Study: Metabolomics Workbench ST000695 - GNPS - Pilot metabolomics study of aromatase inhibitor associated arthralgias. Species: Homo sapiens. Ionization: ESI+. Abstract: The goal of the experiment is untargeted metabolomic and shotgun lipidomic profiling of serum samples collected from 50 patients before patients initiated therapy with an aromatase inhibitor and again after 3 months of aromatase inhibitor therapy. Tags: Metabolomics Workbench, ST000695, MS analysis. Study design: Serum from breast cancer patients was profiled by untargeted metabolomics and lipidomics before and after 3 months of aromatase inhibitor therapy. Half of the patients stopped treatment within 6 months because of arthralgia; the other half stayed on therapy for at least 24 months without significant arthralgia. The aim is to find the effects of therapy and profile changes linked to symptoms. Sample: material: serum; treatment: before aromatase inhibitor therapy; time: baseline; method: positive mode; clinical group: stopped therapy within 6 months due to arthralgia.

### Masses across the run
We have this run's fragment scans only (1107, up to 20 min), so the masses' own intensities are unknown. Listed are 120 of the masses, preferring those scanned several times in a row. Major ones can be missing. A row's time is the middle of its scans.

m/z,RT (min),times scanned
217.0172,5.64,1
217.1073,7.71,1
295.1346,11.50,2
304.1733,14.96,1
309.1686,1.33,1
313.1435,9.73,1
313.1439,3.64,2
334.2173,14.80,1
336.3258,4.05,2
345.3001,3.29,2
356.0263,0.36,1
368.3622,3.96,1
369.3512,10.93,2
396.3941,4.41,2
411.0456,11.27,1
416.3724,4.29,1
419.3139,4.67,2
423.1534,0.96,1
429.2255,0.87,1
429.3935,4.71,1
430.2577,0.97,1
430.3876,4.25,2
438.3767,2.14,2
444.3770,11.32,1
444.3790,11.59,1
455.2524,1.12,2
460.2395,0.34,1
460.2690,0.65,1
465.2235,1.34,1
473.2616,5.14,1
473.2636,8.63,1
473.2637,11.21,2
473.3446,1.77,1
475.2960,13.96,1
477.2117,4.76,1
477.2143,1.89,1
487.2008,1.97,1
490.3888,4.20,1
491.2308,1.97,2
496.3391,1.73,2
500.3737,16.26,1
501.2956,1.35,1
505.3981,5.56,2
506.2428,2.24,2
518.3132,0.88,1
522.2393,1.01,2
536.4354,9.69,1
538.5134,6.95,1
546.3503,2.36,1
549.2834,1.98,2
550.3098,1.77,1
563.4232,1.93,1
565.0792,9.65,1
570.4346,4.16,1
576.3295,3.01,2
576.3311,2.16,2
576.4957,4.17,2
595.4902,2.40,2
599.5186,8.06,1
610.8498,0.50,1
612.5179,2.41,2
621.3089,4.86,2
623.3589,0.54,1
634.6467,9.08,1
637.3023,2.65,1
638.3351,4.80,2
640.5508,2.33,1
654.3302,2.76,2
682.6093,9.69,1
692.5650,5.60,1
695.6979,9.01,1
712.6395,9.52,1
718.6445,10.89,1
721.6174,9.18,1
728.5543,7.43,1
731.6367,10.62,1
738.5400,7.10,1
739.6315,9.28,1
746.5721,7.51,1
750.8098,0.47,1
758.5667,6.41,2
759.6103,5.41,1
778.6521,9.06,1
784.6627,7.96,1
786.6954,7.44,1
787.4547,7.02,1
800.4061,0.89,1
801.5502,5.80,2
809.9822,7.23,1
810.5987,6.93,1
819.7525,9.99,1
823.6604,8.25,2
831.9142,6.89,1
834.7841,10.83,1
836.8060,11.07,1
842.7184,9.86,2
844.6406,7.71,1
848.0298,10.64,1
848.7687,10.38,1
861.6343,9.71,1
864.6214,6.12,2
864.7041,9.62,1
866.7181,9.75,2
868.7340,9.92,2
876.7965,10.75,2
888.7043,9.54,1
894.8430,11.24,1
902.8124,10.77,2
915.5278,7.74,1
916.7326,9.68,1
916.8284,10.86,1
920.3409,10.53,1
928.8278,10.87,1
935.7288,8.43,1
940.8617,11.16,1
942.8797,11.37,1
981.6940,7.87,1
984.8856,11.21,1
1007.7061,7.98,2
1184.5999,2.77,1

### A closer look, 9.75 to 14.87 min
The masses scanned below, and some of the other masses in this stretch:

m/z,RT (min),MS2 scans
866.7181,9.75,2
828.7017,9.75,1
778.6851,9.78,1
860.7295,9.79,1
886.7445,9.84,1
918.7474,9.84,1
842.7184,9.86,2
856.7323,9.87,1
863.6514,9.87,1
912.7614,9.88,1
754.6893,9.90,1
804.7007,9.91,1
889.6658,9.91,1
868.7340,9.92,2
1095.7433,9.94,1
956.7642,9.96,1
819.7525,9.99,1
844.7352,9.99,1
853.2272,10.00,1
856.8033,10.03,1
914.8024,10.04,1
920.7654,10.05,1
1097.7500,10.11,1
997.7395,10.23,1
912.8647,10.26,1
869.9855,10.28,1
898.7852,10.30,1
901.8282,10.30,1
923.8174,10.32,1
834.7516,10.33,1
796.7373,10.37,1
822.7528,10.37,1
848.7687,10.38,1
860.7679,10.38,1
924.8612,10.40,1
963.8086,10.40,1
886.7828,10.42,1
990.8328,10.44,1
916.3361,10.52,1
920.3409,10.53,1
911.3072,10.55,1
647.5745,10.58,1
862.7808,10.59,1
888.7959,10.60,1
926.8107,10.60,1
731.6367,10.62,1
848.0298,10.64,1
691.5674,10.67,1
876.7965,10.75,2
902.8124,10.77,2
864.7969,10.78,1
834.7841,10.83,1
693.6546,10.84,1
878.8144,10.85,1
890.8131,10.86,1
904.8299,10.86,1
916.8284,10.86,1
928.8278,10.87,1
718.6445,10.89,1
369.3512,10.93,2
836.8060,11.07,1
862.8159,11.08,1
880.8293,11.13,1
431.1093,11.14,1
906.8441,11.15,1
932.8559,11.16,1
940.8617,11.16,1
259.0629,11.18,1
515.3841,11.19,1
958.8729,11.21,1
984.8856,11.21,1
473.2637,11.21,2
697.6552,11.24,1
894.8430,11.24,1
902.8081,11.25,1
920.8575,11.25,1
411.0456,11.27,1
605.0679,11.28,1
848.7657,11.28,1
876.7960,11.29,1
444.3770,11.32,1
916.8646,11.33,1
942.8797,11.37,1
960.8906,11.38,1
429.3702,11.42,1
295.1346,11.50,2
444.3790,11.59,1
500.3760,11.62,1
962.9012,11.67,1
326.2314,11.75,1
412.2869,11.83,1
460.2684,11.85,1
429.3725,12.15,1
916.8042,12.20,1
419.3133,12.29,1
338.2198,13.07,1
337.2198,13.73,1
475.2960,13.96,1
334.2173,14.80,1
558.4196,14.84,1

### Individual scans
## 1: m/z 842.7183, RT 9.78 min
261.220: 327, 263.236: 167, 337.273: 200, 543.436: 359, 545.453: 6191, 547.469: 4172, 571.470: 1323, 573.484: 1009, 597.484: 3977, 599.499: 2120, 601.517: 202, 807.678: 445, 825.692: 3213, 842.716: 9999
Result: [M+NH4]+ of TG 50:5, C53H92O6 (rule-based lipid annotation). Sum composition; the individual chains are not resolved.
Peaks:
  842.716: C53H96NO6+ (precursor)
  825.692: C53H93O6+ loss of NH3
  599.499: C39H67O4+
  597.484: C39H65O4+
  573.484: C37H65O4+
  571.470: C37H63O4+
  547.469: C35H63O4+
  545.453: C35H61O4+
  543.436: C35H59O4+
  261.220: C18H29O+

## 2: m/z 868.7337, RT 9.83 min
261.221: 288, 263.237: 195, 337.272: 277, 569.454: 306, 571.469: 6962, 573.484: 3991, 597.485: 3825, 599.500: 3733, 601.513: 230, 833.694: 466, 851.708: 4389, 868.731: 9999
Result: Level 3: TG 52:6 | C55H94O6 | [M+NH4]+.
Peaks:
  868.731: C55H98NO6+ (precursor)
  851.708: C55H95O6+ loss of NH3
  599.500: C39H67O4+
  597.485: C39H65O4+
  573.484: C37H65O4+
  571.469: C37H63O4+
  569.454: C37H61O4+
  261.221: C18H29O+

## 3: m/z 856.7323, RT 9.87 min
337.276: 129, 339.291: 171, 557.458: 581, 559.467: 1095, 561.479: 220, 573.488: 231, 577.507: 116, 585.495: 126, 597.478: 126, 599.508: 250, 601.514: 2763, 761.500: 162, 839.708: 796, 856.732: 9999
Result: triacylglycerol; TG 51:5; C54H94O6; [M+NH4]+. Only the total of carbons and double bonds is known.
Peaks:
  856.732: C54H98NO6+ (precursor)
  839.708: C54H95O6+ loss of NH3
  601.514: C39H69O4+
  573.488: C37H65O4+
  557.458: C36H61O4+
  339.291: C21H39O3+

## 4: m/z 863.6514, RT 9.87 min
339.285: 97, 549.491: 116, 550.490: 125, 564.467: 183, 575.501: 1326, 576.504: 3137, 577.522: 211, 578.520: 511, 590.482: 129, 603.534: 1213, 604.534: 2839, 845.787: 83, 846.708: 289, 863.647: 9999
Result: Appears at about the same time as scan 1, and the two masses fit one molecule, C53H92O6, as [M+NH4]+ there and [M+K]+ here. So this ion is probably C53H92KO6+.
Peaks:
  863.647: C53H92KO6+ (precursor)
  603.534: C39H71O4+
  577.522: C37H69O4+
  575.501: C37H67O4+

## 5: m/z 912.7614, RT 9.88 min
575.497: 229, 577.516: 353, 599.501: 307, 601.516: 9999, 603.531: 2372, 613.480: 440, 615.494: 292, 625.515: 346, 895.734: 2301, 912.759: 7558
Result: Best ion formula, uncertain: C57H102NO7+.
Peaks:
  912.759: C57H102NO7+ (precursor)
  895.734: C57H99O7+ loss of NH3
  613.480: C39H65O5+
  603.531: C39H71O4+
  601.516: C39H69O4+

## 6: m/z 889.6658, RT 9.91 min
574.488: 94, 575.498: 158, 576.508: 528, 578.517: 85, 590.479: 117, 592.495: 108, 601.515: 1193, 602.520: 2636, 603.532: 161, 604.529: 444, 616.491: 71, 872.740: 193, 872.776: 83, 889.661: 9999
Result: Comes out with scan 2, and the two masses fit one molecule, C55H94O6, as [M+NH4]+ there and [M+K]+ here. So this ion is probably C55H94KO6+.
Peaks:
  889.661: C55H94KO6+ (precursor)
  603.532: C39H71O4+

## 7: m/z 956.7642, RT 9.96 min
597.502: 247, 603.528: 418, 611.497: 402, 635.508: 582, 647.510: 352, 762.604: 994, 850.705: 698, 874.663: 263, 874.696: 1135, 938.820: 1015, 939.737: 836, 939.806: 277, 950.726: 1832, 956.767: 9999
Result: Best ion formula, uncertain: C62H102NO6+. (p = 0.76).
Peaks:
  956.767: C62H102NO6+ (precursor)
  939.737: C62H99O6+ loss of NH3
  874.696: C56H92NO6+ loss of C6H10
  850.705: C58H92NO3+
  762.604: C49H80NO5+
  597.502: C43H65O+

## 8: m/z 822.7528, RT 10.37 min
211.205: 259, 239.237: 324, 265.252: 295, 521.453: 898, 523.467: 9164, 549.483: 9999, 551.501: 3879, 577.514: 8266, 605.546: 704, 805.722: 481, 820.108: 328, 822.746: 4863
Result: [M+NH4]+ of TG 48:1, C51H96O6 (rule-based lipid annotation).
Peaks:
  822.746: C51H100NO6+ (precursor)
  805.722: C51H97O6+ loss of NH3
  605.546: C39H73O4+
  551.501: C35H67O4+
  549.483: C35H65O4+
  521.453: C33H61O4+

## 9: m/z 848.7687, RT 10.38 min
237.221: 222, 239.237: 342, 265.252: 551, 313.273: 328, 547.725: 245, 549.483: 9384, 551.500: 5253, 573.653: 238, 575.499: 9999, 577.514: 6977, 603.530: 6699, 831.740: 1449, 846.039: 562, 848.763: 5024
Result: [M+NH4]+ of TG 50:2, C53H98O6 (rule-based lipid annotation).
Peaks:
  848.763: C53H102NO6+ (precursor)
  831.740: C53H99O6+ loss of NH3
  603.530: C39H71O4+
  575.499: C37H67O4+
  551.500: C35H67O4+
  549.483: C35H65O4+
  265.252: C18H33O+

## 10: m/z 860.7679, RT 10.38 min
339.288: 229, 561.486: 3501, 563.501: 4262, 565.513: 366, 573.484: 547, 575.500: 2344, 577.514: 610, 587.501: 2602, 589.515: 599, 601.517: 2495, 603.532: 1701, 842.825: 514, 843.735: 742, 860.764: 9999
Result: [M+NH4]+ of TG 51:3, C54H98O6 (rule-based lipid annotation).
Peaks:
  860.764: C54H102NO6+ (precursor)
  603.532: C39H71O4+
  601.517: C39H69O4+
  589.515: C38H69O4+
  587.501: C38H67O4+
  577.514: C37H69O4+
  575.500: C37H67O4+
  573.484: C37H65O4+
  563.501: C36H67O4+
  561.486: C36H65O4+
  339.288: C21H39O3+

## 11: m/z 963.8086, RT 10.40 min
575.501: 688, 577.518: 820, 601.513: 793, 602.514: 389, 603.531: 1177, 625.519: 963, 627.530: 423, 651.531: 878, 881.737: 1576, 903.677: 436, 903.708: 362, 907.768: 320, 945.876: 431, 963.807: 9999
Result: Best ion formula, uncertain: C61H107N2O6+. This ion alone may not settle the call. (p = 0.82)

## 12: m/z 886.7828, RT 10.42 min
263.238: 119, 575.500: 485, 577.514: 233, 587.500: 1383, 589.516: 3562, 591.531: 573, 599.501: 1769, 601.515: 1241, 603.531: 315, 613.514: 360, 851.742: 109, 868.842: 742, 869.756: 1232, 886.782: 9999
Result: [M+NH4]+ of TG 53:4, C56H100O6 (rule-based lipid annotation).
Peaks:
  886.782: C56H104NO6+ (precursor)
  869.756: C56H101O6+ loss of NH3
  613.514: C40H69O4+
  603.531: C39H71O4+
  601.515: C39H69O4+
  599.501: C39H67O4+
  591.531: C38H71O4+
  589.516: C38H69O4+
  587.500: C38H67O4+
  575.500: C37H67O4+

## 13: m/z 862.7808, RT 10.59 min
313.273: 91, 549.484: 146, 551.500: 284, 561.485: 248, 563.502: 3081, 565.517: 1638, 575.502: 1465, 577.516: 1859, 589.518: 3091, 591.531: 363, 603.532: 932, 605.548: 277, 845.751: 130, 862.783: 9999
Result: Lipid: TG 51:2 (C54H100O6, [M+NH4]+). Sum composition; the individual chains are not resolved.
Peaks:
  862.783: C54H104NO6+ (precursor)
  605.548: C39H73O4+
  603.532: C39H71O4+
  591.531: C38H71O4+
  589.518: C38H69O4+
  577.516: C37H69O4+
  575.502: C37H67O4+
  565.517: C36H69O4+
  563.502: C36H67O4+
  561.485: C36H65O4+
  551.500: C35H67O4+
  549.484: C35H65O4+

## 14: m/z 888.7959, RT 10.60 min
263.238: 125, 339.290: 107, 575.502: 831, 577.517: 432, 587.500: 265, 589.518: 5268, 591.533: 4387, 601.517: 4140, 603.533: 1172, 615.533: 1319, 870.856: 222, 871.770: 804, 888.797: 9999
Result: Lipid: TG 53:3 (C56H102O6, [M+NH4]+).
Peaks:
  888.797: C56H106NO6+ (precursor)
  871.770: C56H103O6+ loss of NH3
  615.533: C40H71O4+
  603.533: C39H71O4+
  601.517: C39H69O4+
  591.533: C38H71O4+
  589.518: C38H69O4+
  587.500: C38H67O4+
  577.517: C37H69O4+
  575.502: C37H67O4+

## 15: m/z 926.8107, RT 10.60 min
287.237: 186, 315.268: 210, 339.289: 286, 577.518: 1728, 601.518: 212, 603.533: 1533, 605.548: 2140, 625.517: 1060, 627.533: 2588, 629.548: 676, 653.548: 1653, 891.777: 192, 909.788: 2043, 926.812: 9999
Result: triacylglycerol; TG 56:5; C59H104O6; [M+NH4]+.
Peaks:
  926.812: C59H108NO6+ (precursor)
  909.788: C59H105O6+ loss of NH3
  891.777: C59H103O5+ loss of H2O + NH3
  653.548: C43H73O4+
  629.548: C41H73O4+
  627.533: C41H71O4+
  625.517: C41H69O4+
  605.548: C39H73O4+
  603.533: C39H71O4+
  601.518: C39H69O4+
  577.518: C37H69O4+
  339.289: C21H39O3+
  315.268: C22H35O+
  287.237: C20H31O+

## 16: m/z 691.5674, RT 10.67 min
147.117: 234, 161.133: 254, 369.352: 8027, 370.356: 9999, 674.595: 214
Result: Formula candidates: C38H80N2O6P+, score 0.13.

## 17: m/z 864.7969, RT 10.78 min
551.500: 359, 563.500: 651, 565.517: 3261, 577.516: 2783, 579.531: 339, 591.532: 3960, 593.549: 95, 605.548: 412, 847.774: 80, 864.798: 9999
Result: Lipid: TG 51:1 (C54H102O6, [M+NH4]+).
Peaks:
  864.798: C54H106NO6+ (precursor)
  605.548: C39H73O4+
  591.532: C38H71O4+
  579.531: C37H71O4+
  577.516: C37H69O4+
  565.517: C36H69O4+
  563.500: C36H67O4+
  551.500: C35H67O4+

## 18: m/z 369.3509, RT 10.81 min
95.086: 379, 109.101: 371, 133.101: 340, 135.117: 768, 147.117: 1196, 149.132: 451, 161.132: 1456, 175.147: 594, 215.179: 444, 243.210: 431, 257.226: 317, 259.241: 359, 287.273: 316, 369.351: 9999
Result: Ion formula C27H45+; adduct and structure open. (p = 1.00).
Peaks:
  369.351: C27H45+ (precursor)
  287.273: C21H35+ loss of C6H10
  259.241: C19H31+
  257.226: C19H29+
  243.210: C18H27+
  215.179: C16H23+
  175.147: C13H19+
  161.132: C12H17+
  149.132: C11H17+
  147.117: C11H15+
  135.117: C10H15+
  133.101: C10H13+
  109.101: C8H13+
  95.086: C7H11+

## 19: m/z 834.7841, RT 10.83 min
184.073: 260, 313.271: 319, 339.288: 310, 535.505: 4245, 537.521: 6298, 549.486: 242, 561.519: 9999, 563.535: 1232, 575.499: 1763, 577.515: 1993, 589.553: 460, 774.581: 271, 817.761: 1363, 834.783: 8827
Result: Ion formula C53H104NO5+; adduct and structure open. (p = 1.00).
Peaks:
  834.783: C53H104NO5+ (precursor)
  817.761: C53H101O5+ loss of NH3
  589.553: C39H73O3+
  577.515: C37H69O4+
  563.535: C37H71O3+
  537.521: C35H69O3+
  535.505: C35H67O3+

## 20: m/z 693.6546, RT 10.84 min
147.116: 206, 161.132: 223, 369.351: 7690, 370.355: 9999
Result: Best ion formula, uncertain: C48H85O2+.

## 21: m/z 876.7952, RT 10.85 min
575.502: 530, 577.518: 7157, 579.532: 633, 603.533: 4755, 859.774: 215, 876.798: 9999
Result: triacylglycerol; TG 52:2; C55H102O6; [M+NH4]+. Only the total of carbons and double bonds is known.
Peaks:
  876.798: C55H106NO6+ (precursor)
  603.533: C39H71O4+
  579.532: C37H71O4+
  577.518: C37H69O4+
  575.502: C37H67O4+

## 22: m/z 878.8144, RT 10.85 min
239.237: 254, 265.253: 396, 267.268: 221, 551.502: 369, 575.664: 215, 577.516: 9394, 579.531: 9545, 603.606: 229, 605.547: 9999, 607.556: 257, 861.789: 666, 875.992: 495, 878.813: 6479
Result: Level 3: TG 52:1 | C55H104O6 | [M+NH4]+.
Peaks:
  878.813: C55H108NO6+ (precursor)
  861.789: C55H105O6+ loss of NH3
  605.547: C39H73O4+
  579.531: C37H71O4+
  577.516: C37H69O4+

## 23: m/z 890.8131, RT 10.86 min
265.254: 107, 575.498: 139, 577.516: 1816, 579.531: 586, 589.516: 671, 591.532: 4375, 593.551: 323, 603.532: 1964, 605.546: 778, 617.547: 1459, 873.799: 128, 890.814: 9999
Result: Lipid: TG 53:2 (C56H104O6, [M+NH4]+).
Peaks:
  890.814: C56H108NO6+ (precursor)
  617.547: C40H73O4+
  605.546: C39H73O4+
  603.532: C39H71O4+
  593.551: C38H73O4+
  591.532: C38H71O4+
  589.516: C38H69O4+
  579.531: C37H71O4+
  577.516: C37H69O4+

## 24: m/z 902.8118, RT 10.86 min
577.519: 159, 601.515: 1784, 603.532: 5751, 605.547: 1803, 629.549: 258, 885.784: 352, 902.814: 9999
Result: [M+NH4]+ of TG 54:3, C57H104O6 (rule-based lipid annotation).
Peaks:
  902.814: C57H108NO6+ (precursor)
  885.784: C57H105O6+ loss of NH3
  629.549: C41H73O4+
  605.547: C39H73O4+
  603.532: C39H71O4+
  601.515: C39H69O4+

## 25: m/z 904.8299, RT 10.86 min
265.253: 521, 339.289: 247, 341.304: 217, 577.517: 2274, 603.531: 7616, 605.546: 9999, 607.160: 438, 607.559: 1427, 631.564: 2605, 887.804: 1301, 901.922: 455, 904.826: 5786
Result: Lipid: TG 54:2 (C57H106O6, [M+NH4]+).
Peaks:
  904.826: C57H110NO6+ (precursor)
  887.804: C57H107O6+ loss of NH3
  631.564: C41H75O4+
  605.546: C39H73O4+
  603.531: C39H71O4+
  577.517: C37H69O4+
  265.253: C18H33O+

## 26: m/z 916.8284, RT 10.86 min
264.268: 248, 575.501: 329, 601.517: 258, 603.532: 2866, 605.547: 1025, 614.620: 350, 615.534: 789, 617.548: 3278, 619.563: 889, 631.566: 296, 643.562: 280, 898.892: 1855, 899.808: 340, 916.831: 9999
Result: Lipid: TG 55:3 (C58H106O6, [M+NH4]+).
Peaks:
  916.831: C58H110NO6+ (precursor)
  899.808: C58H107O6+ loss of NH3
  643.562: C42H75O4+
  631.566: C41H75O4+
  619.563: C40H75O4+
  617.548: C40H73O4+
  615.534: C40H71O4+
  614.620: C42H80NO+
  605.547: C39H73O4+
  603.532: C39H71O4+
  601.517: C39H69O4+
  575.501: C37H67O4+
  264.268: C18H34N+

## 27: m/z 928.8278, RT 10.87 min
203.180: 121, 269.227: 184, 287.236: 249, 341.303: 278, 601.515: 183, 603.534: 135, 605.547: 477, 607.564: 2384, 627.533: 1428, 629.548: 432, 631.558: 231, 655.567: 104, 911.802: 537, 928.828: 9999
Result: Level 3: TG 56:4 | C59H106O6 | [M+NH4]+.
Peaks:
  928.828: C59H110NO6+ (precursor)
  911.802: C59H107O6+ loss of NH3
  655.567: C43H75O4+
  629.548: C41H73O4+
  627.533: C41H71O4+
  607.564: C39H75O4+
  605.547: C39H73O4+
  603.534: C39H71O4+
  601.515: C39H69O4+
  341.303: C21H41O3+
  287.236: C20H31O+
  269.227: C20H29+
  203.180: C15H23+

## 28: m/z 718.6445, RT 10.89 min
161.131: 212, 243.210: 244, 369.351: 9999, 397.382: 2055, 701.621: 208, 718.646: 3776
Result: cholesteryl ester; CE 22:4; C49H80O2; [M+NH4]+.
Peaks:
  718.646: C49H84NO2+ (precursor)
  397.382: C29H49+
  369.351: C27H45+

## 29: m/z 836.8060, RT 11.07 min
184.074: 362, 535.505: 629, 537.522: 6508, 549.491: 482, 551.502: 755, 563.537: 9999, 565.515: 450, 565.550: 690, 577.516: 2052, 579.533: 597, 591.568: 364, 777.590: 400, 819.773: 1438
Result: Best ion formula, uncertain: C53H106NO5+.
Peaks:
  819.773: C53H103O5+ loss of NH3
  579.533: C37H71O4+
  565.515: C36H69O4+
  563.537: C37H71O3+
  551.502: C35H67O4+
  537.522: C35H69O3+
  535.505: C35H67O3+

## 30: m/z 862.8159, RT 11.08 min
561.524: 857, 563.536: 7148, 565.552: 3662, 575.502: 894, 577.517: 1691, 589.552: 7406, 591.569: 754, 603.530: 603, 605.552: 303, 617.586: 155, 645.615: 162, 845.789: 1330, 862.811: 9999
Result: C55H104O5, seen as [M+NH4]+: TG O-52:2.
Peaks:
  591.569: C39H75O3+
  589.552: C39H73O3+
  577.517: C37H69O4+
  563.536: C37H71O3+
  561.524: C37H69O3+

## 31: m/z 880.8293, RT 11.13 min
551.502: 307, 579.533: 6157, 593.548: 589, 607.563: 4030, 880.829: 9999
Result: Lipid: TG 52:0 (C55H106O6, [M+NH4]+).
Peaks:
  880.829: C55H110NO6+ (precursor)
  607.563: C39H75O4+
  593.548: C38H73O4+
  579.533: C37H71O4+
  551.502: C35H67O4+

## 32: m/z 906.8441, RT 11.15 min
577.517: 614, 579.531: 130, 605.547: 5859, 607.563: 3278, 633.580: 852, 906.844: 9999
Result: triacylglycerol; TG 54:1; C57H108O6; [M+NH4]+.
Peaks:
  906.844: C57H112NO6+ (precursor)
  633.580: C41H77O4+
  607.563: C39H75O4+
  605.547: C39H73O4+
  577.517: C37H69O4+

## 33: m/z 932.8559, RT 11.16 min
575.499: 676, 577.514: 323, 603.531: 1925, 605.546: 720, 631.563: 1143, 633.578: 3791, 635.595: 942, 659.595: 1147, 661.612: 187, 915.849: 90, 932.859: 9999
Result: [M+NH4]+ of TG 56:2, C59H110O6 (rule-based lipid annotation).
Peaks:
  932.859: C59H114NO6+ (precursor)
  661.612: C43H81O4+
  659.595: C43H79O4+
  635.595: C41H79O4+
  633.578: C41H77O4+
  631.563: C41H75O4+
  605.546: C39H73O4+
  603.531: C39H71O4+
  575.499: C37H67O4+

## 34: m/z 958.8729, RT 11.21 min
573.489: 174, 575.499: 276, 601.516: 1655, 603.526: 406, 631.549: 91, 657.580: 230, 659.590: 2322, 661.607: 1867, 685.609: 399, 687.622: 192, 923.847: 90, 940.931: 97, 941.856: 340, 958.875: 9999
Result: Lipid: TG 58:3 (C61H112O6, [M+NH4]+).
Peaks:
  958.875: C61H116NO6+ (precursor)
  941.856: C61H113O6+ loss of NH3
  685.609: C45H81O4+
  661.607: C43H81O4+
  657.580: C43H77O4+
  601.516: C39H69O4+
  575.499: C37H67O4+
  573.489: C37H65O4+

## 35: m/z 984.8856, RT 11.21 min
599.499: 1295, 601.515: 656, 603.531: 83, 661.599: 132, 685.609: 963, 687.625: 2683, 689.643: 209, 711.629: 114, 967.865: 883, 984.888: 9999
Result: [M+NH4]+ of TG 60:4, C63H114O6 (rule-based lipid annotation).
Peaks:
  984.888: C63H118NO6+ (precursor)
  967.865: C63H115O6+ loss of NH3
  711.629: C47H83O4+
  689.643: C45H85O4+
  687.625: C45H83O4+
  685.609: C45H81O4+
  601.515: C39H69O4+
  599.499: C39H67O4+

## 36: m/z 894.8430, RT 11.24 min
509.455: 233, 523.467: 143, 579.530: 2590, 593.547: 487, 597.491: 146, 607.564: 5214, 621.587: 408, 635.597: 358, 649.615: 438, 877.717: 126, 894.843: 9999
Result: Lipid: TG 53:0 (C56H108O6, [M+NH4]+).
Peaks:
  894.843: C56H112NO6+ (precursor)
  649.615: C42H81O4+
  635.597: C41H79O4+
  607.564: C39H75O4+
  593.547: C38H73O4+
  579.530: C37H71O4+
  509.455: C32H61O4+

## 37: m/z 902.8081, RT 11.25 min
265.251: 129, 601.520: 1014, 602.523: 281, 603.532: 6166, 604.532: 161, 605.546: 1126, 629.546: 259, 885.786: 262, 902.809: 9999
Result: Level 3: TG 54:3 | C57H104O6 | [M+NH4]+.
Peaks:
  902.809: C57H108NO6+ (precursor)
  885.786: C57H105O6+ loss of NH3
  629.546: C41H73O4+
  605.546: C39H73O4+
  603.532: C39H71O4+
  601.520: C39H69O4+

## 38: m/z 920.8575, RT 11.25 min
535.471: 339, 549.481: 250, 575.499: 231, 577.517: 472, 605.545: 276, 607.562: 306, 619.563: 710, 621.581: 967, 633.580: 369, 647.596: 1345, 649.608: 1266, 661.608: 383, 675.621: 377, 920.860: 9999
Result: Lipid: TG 55:1 (C58H110O6, [M+NH4]+).
Peaks:
  920.860: C58H114NO6+ (precursor)
  661.608: C43H81O4+
  649.608: C42H81O4+
  647.596: C42H79O4+
  633.580: C41H77O4+
  621.581: C40H77O4+
  619.563: C40H75O4+
  607.562: C39H75O4+
  605.545: C39H73O4+
  577.517: C37H69O4+
  535.471: C34H63O4+

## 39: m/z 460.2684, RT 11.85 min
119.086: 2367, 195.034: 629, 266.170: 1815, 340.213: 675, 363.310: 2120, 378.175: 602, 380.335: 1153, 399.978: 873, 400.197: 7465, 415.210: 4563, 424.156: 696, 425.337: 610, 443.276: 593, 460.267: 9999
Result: Mass differences fit C2H7N to 415.210. Small ions: 119.086 C9H11+.

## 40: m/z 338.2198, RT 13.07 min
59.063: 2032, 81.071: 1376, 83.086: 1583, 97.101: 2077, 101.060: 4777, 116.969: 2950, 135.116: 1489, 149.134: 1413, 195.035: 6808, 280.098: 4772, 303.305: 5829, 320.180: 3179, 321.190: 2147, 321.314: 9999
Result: Small ions: 149.134 C11H17+, 97.101 C7H13+, 83.086 C6H11+.

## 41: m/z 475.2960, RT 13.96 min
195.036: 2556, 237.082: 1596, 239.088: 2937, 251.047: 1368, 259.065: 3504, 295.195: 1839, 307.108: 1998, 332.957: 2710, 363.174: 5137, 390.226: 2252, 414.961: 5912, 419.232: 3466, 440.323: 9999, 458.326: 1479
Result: Best ion formula, uncertain: C28H44O4P+.

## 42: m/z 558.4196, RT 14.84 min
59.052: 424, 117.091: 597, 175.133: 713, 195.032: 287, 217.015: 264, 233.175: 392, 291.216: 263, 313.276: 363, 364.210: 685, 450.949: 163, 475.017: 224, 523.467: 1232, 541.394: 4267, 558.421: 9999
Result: [M+NH4]+ of C27H56O10; probably PPG (9), CC(O)COC(C)COC(C)COC(C)COC(C)COC(C)COC(C)COC(C)COC(C)CO or a near isomer. (p = 0.73).
Structure candidates for C27H56O10 [M+NH4]+, most likely first:
  PPG (9), CC(O)COC(C)COC(C)COC(C)COC(C)COC(C)COC(C)COC(C)COC(C)CO (32%)
  not listed (68%)
Peaks:
  558.421: C27H60NO10+ (precursor)
  541.394: C27H57O10+ loss of NH3
  291.216: C15H31O5+
  233.175: C12H25O4+
  175.133: C9H19O3+
  117.091: C6H13O2+

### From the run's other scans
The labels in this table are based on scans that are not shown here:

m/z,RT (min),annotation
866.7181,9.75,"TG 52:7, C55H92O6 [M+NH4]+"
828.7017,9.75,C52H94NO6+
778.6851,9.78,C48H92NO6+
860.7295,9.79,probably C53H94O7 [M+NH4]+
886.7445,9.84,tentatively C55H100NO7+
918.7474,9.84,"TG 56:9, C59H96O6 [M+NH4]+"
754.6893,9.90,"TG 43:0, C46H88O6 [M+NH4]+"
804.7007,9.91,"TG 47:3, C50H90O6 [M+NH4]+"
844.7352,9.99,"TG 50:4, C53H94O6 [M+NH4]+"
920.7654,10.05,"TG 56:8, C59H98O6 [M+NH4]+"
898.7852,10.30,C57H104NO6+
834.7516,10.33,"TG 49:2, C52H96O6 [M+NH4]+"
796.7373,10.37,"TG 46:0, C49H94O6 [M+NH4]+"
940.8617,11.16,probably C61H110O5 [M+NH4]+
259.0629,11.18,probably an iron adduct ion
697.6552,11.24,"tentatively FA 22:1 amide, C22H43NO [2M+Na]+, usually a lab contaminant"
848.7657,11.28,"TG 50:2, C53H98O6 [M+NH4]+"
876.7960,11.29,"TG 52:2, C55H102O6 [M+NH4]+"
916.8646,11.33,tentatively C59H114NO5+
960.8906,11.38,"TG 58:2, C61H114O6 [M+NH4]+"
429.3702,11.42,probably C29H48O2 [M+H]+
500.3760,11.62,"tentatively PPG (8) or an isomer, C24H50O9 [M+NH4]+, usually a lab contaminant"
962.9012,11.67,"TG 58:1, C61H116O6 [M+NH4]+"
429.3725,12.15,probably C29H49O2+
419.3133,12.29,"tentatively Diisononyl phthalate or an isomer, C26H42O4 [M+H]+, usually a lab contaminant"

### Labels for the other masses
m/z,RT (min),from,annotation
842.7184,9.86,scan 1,"TG 50:5, C53H92O6 [M+NH4]+"
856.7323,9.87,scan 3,"TG 51:5, C54H94O6 [M+NH4]+"
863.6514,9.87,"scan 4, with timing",probably [M+K]+ of the molecule that gives 842.7184 (TG 50:5)
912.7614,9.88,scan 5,tentatively C57H102NO7+
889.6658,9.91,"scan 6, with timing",probably [M+K]+ of the molecule that gives 868.7340 (TG 52:6)
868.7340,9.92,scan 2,"TG 52:6, C55H94O6 [M+NH4]+"
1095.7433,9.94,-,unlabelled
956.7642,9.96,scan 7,tentatively C62H102NO6+
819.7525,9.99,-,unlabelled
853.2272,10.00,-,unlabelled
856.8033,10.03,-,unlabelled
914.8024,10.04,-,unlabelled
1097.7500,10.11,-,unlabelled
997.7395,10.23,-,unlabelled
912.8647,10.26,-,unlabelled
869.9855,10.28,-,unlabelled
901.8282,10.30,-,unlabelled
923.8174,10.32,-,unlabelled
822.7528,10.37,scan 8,"TG 48:1, C51H96O6 [M+NH4]+"
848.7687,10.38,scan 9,"TG 50:2, C53H98O6 [M+NH4]+"
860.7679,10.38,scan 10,"TG 51:3, C54H98O6 [M+NH4]+"
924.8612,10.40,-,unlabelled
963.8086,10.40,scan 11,tentatively C61H107N2O6+
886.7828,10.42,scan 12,"TG 53:4, C56H100O6 [M+NH4]+"
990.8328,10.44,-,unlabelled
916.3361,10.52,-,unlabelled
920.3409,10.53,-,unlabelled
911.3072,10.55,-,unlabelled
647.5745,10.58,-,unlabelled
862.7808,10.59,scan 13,"TG 51:2, C54H100O6 [M+NH4]+"
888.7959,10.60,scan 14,"TG 53:3, C56H102O6 [M+NH4]+"
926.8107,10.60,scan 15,"TG 56:5, C59H104O6 [M+NH4]+"
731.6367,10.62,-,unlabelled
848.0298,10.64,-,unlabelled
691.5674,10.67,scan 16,unlabelled
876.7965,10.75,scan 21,"TG 52:2, C55H102O6 [M+NH4]+"
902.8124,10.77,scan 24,"TG 54:3, C57H104O6 [M+NH4]+"
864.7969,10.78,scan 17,"TG 51:1, C54H102O6 [M+NH4]+"
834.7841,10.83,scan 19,C53H104NO5+
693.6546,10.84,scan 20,tentatively C48H85O2+
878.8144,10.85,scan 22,"TG 52:1, C55H104O6 [M+NH4]+"
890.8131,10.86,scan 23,"TG 53:2, C56H104O6 [M+NH4]+"
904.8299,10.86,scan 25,"TG 54:2, C57H106O6 [M+NH4]+"
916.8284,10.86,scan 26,"TG 55:3, C58H106O6 [M+NH4]+"
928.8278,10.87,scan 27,"TG 56:4, C59H106O6 [M+NH4]+"
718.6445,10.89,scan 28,"CE 22:4, C49H80O2 [M+NH4]+"
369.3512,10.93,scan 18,C27H45+
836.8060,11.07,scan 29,tentatively C53H106NO5+
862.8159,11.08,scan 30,"putatively TG O-52:2, C55H104O5 [M+NH4]+"
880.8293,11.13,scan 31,"TG 52:0, C55H106O6 [M+NH4]+"
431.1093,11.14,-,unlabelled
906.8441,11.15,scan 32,"TG 54:1, C57H108O6 [M+NH4]+"
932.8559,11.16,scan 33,"TG 56:2, C59H110O6 [M+NH4]+"
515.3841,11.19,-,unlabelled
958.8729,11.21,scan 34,"TG 58:3, C61H112O6 [M+NH4]+"
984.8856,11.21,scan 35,"TG 60:4, C63H114O6 [M+NH4]+"
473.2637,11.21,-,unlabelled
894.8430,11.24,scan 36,"TG 53:0, C56H108O6 [M+NH4]+"
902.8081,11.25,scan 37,"TG 54:3, C57H104O6 [M+NH4]+"
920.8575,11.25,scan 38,"TG 55:1, C58H110O6 [M+NH4]+"
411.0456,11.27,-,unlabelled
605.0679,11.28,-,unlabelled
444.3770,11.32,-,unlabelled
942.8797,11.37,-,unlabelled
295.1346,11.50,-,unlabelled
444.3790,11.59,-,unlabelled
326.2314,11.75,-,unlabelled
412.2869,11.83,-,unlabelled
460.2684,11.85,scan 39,unlabelled
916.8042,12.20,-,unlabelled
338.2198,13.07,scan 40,unlabelled
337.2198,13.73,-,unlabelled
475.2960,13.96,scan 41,tentatively C28H44O4P+
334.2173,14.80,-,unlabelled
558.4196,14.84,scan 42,"likely PPG (9) or an isomer, C27H56O10 [M+NH4]+, usually a lab contaminant"

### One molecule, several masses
- At 9.86 min, 2 masses probably come from one molecule, TG 50:5 (C53H92O6): 842.7184 [M+NH4]+ and 863.6514 [M+K]+.
- At 9.92 min, 2 masses probably come from one molecule, TG 52:6 (C55H94O6): 868.7340 [M+NH4]+ and 889.6658 [M+K]+.